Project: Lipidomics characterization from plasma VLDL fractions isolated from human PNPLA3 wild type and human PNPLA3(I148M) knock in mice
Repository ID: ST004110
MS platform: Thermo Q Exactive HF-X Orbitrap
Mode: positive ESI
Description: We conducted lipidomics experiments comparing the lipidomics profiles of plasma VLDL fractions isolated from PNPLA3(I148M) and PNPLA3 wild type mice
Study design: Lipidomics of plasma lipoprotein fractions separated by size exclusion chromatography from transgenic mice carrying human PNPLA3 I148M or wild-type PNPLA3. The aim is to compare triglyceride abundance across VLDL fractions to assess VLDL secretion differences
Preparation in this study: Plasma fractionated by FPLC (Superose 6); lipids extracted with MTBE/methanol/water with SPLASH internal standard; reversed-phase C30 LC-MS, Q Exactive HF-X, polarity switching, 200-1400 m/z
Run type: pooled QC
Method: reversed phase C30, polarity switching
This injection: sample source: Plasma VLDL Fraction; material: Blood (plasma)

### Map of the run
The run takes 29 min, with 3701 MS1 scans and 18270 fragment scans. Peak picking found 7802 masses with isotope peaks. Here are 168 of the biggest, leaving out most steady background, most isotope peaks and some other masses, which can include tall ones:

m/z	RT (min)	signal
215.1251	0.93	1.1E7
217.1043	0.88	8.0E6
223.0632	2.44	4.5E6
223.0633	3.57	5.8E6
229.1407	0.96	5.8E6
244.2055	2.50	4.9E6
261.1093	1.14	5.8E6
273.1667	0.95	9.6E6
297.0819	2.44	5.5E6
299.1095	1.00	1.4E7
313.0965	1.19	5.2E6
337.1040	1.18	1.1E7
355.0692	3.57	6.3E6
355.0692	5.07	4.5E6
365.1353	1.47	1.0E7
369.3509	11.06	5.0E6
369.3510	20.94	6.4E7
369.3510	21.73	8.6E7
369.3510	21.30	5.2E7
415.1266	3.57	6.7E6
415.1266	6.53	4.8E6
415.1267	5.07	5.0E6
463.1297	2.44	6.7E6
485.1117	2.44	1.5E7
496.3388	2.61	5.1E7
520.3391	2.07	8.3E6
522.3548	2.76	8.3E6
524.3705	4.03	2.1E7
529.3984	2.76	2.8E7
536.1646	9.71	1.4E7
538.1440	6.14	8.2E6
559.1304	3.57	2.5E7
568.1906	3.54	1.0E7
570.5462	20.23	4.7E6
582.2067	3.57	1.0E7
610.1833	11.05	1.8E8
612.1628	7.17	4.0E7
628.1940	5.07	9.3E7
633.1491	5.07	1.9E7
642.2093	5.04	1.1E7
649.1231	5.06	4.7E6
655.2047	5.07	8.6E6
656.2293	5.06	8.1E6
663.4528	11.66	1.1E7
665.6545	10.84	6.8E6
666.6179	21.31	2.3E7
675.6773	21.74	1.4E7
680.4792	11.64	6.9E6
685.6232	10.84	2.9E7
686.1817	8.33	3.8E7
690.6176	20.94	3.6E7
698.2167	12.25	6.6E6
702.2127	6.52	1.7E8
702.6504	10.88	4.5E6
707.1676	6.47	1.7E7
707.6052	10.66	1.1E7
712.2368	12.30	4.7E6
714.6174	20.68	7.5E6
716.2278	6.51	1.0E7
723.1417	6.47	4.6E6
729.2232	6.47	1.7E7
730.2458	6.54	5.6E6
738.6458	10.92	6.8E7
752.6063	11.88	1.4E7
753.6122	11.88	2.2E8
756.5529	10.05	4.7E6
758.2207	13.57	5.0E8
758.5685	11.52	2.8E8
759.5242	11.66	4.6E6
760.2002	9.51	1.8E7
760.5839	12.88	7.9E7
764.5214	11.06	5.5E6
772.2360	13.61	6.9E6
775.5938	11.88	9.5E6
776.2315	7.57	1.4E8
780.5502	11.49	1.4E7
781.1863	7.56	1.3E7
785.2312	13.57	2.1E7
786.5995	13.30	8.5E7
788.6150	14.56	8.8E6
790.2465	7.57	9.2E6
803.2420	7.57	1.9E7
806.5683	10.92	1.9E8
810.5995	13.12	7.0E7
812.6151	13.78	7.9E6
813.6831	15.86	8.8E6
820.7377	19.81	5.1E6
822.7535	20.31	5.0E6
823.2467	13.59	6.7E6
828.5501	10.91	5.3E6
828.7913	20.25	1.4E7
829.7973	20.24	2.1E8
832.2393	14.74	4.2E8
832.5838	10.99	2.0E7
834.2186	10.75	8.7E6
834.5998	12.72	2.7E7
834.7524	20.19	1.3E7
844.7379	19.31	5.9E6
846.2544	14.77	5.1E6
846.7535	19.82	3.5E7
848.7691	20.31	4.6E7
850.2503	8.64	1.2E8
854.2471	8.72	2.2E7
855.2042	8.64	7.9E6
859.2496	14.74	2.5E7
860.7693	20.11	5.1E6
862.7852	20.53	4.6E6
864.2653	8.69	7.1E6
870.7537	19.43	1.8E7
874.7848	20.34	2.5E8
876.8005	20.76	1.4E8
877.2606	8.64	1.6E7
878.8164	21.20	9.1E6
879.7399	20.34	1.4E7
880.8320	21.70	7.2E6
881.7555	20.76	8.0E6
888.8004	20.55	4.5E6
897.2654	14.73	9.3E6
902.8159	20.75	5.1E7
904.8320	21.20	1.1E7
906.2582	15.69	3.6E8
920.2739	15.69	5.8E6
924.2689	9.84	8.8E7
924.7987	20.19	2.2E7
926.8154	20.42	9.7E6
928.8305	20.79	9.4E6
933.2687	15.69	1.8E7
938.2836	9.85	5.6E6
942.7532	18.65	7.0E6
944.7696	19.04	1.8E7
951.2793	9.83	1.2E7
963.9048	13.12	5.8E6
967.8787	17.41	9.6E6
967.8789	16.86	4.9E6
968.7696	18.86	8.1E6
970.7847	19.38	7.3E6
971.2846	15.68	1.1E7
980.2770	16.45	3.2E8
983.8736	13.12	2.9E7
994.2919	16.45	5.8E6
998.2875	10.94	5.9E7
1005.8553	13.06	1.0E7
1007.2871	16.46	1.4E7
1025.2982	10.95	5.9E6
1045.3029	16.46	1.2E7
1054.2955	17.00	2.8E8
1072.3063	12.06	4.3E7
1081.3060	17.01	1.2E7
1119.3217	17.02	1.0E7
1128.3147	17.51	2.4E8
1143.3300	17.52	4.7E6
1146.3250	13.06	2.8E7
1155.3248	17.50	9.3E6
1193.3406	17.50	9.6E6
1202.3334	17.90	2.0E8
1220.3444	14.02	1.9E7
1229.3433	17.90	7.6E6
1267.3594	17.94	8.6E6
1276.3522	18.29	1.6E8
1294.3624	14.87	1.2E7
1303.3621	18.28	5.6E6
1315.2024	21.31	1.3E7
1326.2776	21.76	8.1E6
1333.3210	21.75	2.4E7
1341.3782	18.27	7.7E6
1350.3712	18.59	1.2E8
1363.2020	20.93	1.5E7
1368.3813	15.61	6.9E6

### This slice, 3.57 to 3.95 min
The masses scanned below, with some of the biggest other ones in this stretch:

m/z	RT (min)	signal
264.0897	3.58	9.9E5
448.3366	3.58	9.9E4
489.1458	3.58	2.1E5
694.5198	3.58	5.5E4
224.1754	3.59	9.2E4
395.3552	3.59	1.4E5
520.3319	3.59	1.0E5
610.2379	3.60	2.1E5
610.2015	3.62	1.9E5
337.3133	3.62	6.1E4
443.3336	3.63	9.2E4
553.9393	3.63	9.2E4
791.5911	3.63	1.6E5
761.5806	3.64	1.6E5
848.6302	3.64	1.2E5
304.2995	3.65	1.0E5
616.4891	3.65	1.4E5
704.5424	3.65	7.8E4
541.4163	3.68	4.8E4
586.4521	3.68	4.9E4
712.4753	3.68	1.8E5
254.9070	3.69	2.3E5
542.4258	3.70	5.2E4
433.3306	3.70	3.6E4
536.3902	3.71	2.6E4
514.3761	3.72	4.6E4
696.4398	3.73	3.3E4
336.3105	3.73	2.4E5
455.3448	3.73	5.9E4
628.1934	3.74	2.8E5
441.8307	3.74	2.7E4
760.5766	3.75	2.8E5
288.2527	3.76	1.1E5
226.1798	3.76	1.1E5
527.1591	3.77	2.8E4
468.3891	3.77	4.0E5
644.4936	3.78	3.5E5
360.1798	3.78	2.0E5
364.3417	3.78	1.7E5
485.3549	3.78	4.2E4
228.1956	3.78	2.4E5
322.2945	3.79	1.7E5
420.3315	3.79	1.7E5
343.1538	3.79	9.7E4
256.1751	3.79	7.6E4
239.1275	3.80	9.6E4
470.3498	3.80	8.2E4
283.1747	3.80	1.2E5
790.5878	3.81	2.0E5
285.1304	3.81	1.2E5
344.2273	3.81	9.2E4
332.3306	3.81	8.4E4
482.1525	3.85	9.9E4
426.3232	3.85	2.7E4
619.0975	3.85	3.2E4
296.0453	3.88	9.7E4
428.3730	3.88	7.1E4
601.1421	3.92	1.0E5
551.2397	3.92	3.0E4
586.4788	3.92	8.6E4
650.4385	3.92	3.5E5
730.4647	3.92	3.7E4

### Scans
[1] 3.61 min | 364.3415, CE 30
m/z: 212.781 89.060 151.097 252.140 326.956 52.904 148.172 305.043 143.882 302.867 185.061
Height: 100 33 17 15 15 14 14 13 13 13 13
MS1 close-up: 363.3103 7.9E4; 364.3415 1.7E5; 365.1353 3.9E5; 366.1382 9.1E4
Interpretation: Fragments with one fitting formula: 151.097 C6H15O4+, 89.060 C4H9O2+.

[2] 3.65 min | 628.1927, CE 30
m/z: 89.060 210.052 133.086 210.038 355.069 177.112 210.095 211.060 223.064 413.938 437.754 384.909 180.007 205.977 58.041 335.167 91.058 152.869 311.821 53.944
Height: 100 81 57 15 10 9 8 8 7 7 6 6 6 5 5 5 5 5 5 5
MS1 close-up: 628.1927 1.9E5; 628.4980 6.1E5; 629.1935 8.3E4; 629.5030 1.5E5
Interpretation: Fragments with one fitting formula: 133.086 C6H13O3+, 89.060 C4H9O2+. The spectrum may be mixed.

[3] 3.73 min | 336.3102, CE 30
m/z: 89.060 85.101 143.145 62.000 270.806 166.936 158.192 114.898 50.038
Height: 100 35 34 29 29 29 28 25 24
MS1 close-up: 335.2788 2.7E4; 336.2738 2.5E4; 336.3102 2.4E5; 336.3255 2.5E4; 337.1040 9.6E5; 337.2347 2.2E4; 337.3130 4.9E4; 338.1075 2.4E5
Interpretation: Fragments with one fitting formula: 89.060 C4H9O2+, 85.101 C6H13+.

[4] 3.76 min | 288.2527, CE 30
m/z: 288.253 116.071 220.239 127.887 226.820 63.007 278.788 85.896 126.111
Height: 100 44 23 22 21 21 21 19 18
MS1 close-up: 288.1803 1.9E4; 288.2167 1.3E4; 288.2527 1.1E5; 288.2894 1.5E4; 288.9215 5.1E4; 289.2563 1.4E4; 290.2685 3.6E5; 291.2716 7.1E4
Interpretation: Ion formula probably C16H34NO3+.

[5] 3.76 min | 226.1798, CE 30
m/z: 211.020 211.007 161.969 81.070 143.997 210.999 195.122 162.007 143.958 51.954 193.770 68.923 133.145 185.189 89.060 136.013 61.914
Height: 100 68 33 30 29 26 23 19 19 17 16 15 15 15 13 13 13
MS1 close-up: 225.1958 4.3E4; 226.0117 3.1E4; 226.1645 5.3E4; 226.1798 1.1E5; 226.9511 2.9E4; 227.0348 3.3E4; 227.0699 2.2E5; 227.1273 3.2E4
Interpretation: Fragments with one fitting formula: 133.145 C5H17N4+, 89.060 C4H9O2+, 81.070 C6H9+. The spectrum may be mixed.

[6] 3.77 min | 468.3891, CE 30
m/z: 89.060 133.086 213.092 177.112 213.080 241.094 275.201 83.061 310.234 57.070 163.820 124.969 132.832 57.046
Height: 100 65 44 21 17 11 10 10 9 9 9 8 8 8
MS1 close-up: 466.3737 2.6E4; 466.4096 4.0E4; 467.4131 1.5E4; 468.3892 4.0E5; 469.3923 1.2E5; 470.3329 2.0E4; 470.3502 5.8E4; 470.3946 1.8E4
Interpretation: Likely formula C24H50O7 ([M+NH4]+, ion C24H54NO7+). This scan alone may not settle the call. Estimated probability 0.72.
Peaks:
57.070 = C4H9+
Chance of each structure for C24H50O7 [M+NH4]+:
Hexaethylene glycol monododecyl ether, CCCCCCCCCCCCOCCOCCOCCOCCOCCOCCO: 0.10
CCCCCCCCCCC(C)OCCOCCOCCOCCOCCOCCO (in silico): 0.07
CC(C)CC(C)CC(CC(C)C)OCCOCCOCCOCCOCCOCCO: 0.03
not listed: 0.80

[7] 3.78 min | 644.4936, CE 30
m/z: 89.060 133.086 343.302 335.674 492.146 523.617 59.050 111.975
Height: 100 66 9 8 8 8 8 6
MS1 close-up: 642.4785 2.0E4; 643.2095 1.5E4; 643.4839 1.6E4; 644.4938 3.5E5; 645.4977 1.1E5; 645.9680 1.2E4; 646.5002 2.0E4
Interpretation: Tentatively CCCCCCCCCCCCOCCOCCOCCOCCOCCOCCOCCOCCOCCOCCO or a related isomer (C32H66O11, [M+NH4]+). Estimated probability 0.51.
Peaks:
59.050 = C3H7O+
89.060 = C4H9O2+
133.086 = C6H13O3+
Chance of each structure for C32H66O11 [M+NH4]+:
CCCCCCCCCCCCOCCOCCOCCOCCOCCOCCOCCOCCOCCOCCO: 0.23
CCCCCCCCCCCCC(O)COCCOCCOCCOCCOCCOCCOCCOCCOCCO: 0.04
CCCCCCCCCCOCC(C)OCC(C)OCCOCCOCCOCCOCCOCCOCCOCCO (in silico): 0.03
not listed: 0.70

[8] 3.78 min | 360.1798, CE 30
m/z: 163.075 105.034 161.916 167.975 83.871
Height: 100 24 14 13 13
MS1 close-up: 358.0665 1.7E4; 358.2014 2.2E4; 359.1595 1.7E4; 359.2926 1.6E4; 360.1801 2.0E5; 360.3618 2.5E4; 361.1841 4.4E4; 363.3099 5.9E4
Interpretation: Composition C20H26NO5+; not identified further. Estimated probability 0.91.
Peaks:
105.034 = C7H5O+
163.075 = C10H11O2+
Chance of each structure for C20H22O5 [M+NH4]+:
Di(propylene glycol) dibenzoate, CC(COCC(C)OC(=O)c1ccccc1)OC(=O)c1ccccc1: 0.30
2-(2-benzoyloxypropoxy)propyl benzoate, CC(COC(=O)c1ccccc1)OCC(C)OC(=O)c1ccccc1: 0.04
not listed: 0.66

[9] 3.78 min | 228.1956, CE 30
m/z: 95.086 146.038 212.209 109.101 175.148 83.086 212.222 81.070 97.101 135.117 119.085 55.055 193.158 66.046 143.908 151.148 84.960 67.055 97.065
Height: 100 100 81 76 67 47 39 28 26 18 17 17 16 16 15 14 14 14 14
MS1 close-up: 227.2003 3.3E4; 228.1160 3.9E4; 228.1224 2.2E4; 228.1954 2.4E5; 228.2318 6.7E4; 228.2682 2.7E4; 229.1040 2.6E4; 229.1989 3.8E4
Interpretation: Composition C13H26NO2+; not identified further. Estimated probability 1.00.
Peaks:
55.055 = C4H7+
67.055 = C5H7+
81.070 = C6H9+
83.086 = C6H11+
95.086 = C7H11+
97.065 = C6H9O+
97.101 = C7H13+
109.101 = C8H13+
119.085 = C9H11+
135.117 = C10H15+
151.148 = C11H19+
175.148 = C13H19+
193.158 = C13H21O+

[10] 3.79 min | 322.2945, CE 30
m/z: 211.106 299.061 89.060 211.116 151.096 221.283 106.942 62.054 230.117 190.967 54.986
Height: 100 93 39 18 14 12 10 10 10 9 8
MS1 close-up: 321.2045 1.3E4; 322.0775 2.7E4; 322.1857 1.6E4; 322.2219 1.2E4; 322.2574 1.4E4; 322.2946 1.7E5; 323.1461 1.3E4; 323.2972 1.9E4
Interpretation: Ion formula probably C17H40NO4+. This spectrum alone may not be enough to confirm it. Some main peaks are unassigned, so the spectrum may be mixed.

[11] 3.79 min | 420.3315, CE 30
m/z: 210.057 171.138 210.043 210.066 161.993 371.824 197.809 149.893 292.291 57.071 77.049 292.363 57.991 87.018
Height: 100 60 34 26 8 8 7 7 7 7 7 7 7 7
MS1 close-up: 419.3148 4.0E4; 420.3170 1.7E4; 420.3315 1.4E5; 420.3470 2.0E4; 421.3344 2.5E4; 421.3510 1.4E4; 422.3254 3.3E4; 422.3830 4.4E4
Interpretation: Ion formula probably C22H46NO6+. This scan alone may not settle the call. Some main peaks are unassigned, so the spectrum may be mixed.

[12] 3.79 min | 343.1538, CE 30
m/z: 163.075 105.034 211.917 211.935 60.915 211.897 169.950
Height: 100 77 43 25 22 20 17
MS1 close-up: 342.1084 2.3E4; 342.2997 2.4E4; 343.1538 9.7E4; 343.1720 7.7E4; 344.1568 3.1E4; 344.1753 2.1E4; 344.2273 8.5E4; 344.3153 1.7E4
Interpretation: Likely formula C20H22O5 ([M+H]+, ion C20H23O5+). Estimated probability 0.84. Likely class: Benzene and substituted derivatives. The spectrum may be mixed.
Peaks:
105.034 = C7H5O+
163.075 = C10H11O2+
Chance of each structure for C20H22O5 [M+H]+:
Di(propylene glycol) dibenzoate, CC(COCC(C)OC(=O)c1ccccc1)OC(=O)c1ccccc1: 0.27
2-(2-benzoyloxypropoxy)propyl benzoate, CC(COC(=O)c1ccccc1)OCC(C)OC(=O)c1ccccc1: 0.13
3-(3-benzoyloxypropoxy)propyl benzoate, O=C(OCCCOCCCOC(=O)c1ccccc1)c1ccccc1: 0.10
not listed: 0.50

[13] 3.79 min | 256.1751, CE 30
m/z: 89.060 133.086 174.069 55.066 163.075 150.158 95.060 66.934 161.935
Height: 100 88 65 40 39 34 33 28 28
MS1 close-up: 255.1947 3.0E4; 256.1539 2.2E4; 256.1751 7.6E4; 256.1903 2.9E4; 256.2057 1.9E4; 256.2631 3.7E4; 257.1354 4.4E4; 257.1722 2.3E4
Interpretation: Composition C10H26NO6+; not identified further. Another ion of the same compound would help confirm this. The spectrum may be mixed.

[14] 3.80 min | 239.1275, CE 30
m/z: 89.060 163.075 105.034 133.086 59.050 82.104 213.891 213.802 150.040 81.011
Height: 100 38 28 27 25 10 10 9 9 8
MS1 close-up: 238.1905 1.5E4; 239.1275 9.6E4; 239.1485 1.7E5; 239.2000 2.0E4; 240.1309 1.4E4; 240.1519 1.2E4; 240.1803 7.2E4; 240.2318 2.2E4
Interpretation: Likely formula C13H18O4 ([M+H]+, ion C13H19O4+). This scan alone may not settle the call. Estimated probability 0.91. The spectrum may be mixed.
Peaks:
59.050 = C3H7O+
89.060 = C4H9O2+
105.034 = C7H5O+
133.086 = C6H13O3+
163.075 = C10H11O2+

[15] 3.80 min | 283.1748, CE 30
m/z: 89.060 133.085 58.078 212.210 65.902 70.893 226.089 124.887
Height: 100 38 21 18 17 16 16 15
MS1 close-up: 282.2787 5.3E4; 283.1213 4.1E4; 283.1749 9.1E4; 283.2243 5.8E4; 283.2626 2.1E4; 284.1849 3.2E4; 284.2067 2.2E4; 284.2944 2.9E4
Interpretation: Composition C12H27O7+; not identified further. May be an in-source fragment. Estimated probability 0.99.
Peaks:
89.060 = C4H9O2+
133.085 = C6H13O3+

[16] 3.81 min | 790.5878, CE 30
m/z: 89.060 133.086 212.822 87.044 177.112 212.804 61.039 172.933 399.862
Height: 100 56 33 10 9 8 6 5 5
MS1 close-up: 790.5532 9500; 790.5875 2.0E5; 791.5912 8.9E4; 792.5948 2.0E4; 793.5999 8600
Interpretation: Ion formula probably C39H84NO14+. Estimated probability 0.58.
Peaks:
87.044 = C4H7O2+
89.060 = C4H9O2+
133.086 = C6H13O3+
177.112 = C8H17O4+
Chance of each structure for C39H80O14 [M+NH4]+:
CCCCCCCCCCCCCOCCOCCOCCOCCOCCOCCOCCOCCOCCOCCOCCOCCOCCO: 0.31
not listed: 0.69

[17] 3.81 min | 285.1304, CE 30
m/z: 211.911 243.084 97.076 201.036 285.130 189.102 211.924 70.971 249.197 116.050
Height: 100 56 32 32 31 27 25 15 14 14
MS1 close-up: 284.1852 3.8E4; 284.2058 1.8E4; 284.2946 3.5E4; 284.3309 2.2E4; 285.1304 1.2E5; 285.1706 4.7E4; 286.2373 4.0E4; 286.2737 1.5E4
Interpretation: Neutral losses: C3H6 to 243.084.

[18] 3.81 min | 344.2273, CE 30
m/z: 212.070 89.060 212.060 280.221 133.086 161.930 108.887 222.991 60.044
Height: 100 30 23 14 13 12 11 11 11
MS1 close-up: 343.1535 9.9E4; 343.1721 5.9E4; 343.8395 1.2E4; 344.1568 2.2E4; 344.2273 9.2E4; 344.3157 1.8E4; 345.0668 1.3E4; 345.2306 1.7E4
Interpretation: Ion formula probably C14H34NO8+. Some main peaks are unassigned, so the spectrum may be mixed.

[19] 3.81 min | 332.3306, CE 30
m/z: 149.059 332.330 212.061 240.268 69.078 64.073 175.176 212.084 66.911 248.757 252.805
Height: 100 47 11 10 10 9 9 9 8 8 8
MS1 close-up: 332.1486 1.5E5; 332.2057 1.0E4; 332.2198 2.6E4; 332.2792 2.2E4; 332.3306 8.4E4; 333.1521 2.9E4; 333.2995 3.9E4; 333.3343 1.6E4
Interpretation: Ion formula probably C23H42N+. Some main peaks are unassigned, so the spectrum may be mixed. The spectrum may be mixed.

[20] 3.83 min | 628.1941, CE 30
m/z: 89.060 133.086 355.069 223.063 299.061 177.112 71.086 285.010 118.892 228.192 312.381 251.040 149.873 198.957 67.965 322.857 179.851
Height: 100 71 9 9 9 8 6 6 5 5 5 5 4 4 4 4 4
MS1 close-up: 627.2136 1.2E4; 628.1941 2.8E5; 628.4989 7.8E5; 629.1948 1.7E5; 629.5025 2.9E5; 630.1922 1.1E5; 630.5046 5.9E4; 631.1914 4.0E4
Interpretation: Fragments with one fitting formula: 133.086 C6H13O3+, 89.060 C4H9O2+, 71.086 C5H11+. The spectrum may be mixed.

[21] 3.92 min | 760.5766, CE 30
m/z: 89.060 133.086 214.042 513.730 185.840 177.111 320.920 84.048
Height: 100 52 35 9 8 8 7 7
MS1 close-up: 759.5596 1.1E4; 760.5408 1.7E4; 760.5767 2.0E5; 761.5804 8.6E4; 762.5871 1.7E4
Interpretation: Tentatively CCCCCCCCCCCCCCOCCOCCOCCOCCOCCOCCOCCOCCOCCOCCOCCOCCO or a related isomer (C38H78O13, [M+NH4]+). Estimated probability 0.51. Likely class: Organooxygen compounds.
Peaks:
89.060 = C4H9O2+
133.086 = C6H13O3+
Chance of each structure for C38H78O13 [M+NH4]+:
CCCCCCCCCCCCCCOCCOCCOCCOCCOCCOCCOCCOCCOCCOCCOCCOCCO: 0.26
CCCCCCCCCCCCOCCOCCOCCOCCOCCOCCOCCOCCOCCOCCOCCOCCOCC: 0.07
not listed: 0.67

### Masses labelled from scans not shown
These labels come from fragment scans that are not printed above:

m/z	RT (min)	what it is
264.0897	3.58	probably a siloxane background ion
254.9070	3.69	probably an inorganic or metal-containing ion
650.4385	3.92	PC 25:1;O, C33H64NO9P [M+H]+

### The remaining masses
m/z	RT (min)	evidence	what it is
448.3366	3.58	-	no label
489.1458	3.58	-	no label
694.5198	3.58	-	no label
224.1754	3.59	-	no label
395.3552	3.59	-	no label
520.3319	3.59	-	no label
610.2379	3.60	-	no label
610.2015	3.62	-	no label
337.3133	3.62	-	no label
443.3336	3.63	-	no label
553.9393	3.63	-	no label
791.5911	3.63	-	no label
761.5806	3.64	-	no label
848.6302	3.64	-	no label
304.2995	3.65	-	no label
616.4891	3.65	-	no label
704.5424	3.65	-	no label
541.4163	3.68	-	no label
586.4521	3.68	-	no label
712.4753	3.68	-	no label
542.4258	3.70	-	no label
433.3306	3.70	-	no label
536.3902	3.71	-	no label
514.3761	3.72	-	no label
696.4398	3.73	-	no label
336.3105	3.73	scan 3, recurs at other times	no label (perhaps background, or a peak's tail)
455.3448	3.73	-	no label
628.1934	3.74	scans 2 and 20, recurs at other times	no label (perhaps background, or a peak's tail)
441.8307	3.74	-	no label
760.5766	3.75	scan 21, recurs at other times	tentatively CCCCCCCCCCCCCCOCCOCCOCCOCCOCCOCCOCCOCCOCCOCCOCCOCCO or an isomer, C38H78O13 [M+NH4]+, usually a lab contaminant (perhaps background, or a peak's tail)
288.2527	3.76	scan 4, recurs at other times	tentatively C16H34NO3+ (perhaps background, or a peak's tail)
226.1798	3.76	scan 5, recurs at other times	no label (perhaps background, or a peak's tail)
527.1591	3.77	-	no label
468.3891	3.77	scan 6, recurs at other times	probably C24H50O7 [M+NH4]+ (perhaps background, or a peak's tail)
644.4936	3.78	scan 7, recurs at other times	tentatively CCCCCCCCCCCCOCCOCCOCCOCCOCCOCCOCCOCCOCCOCCO or an isomer, C32H66O11 [M+NH4]+, usually a lab contaminant (perhaps background, or a peak's tail)
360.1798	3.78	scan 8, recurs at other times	C20H26NO5+ (perhaps background, or a peak's tail)
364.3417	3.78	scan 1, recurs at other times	no label (perhaps background, or a peak's tail)
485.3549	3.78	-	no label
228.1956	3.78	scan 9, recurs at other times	C13H26NO2+ (perhaps background, or a peak's tail)
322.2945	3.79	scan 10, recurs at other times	tentatively C17H40NO4+ (the spectrum may be mixed) (perhaps background, or a peak's tail)
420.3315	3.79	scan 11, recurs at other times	tentatively C22H46NO6+ (the spectrum may be mixed) (perhaps background, or a peak's tail)
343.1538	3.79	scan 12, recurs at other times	probably C20H22O5 [M+H]+ (the spectrum may be mixed) (perhaps background, or a peak's tail)
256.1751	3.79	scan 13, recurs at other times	probably C10H26NO6+ (the spectrum may be mixed) (perhaps background, or a peak's tail)
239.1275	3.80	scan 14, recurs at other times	probably C13H18O4 [M+H]+ (the spectrum may be mixed) (perhaps background, or a peak's tail)
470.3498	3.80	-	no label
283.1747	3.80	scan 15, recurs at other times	C12H27O7+ (perhaps background, or a peak's tail)
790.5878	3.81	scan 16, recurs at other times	tentatively C39H84NO14+ (perhaps background, or a peak's tail)
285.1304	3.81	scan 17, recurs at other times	no label (perhaps background, or a peak's tail)
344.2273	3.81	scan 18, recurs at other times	tentatively C14H34NO8+ (the spectrum may be mixed) (perhaps background, or a peak's tail)
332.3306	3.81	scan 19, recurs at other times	tentatively C23H42N+ (the spectrum may be mixed) (perhaps background, or a peak's tail)
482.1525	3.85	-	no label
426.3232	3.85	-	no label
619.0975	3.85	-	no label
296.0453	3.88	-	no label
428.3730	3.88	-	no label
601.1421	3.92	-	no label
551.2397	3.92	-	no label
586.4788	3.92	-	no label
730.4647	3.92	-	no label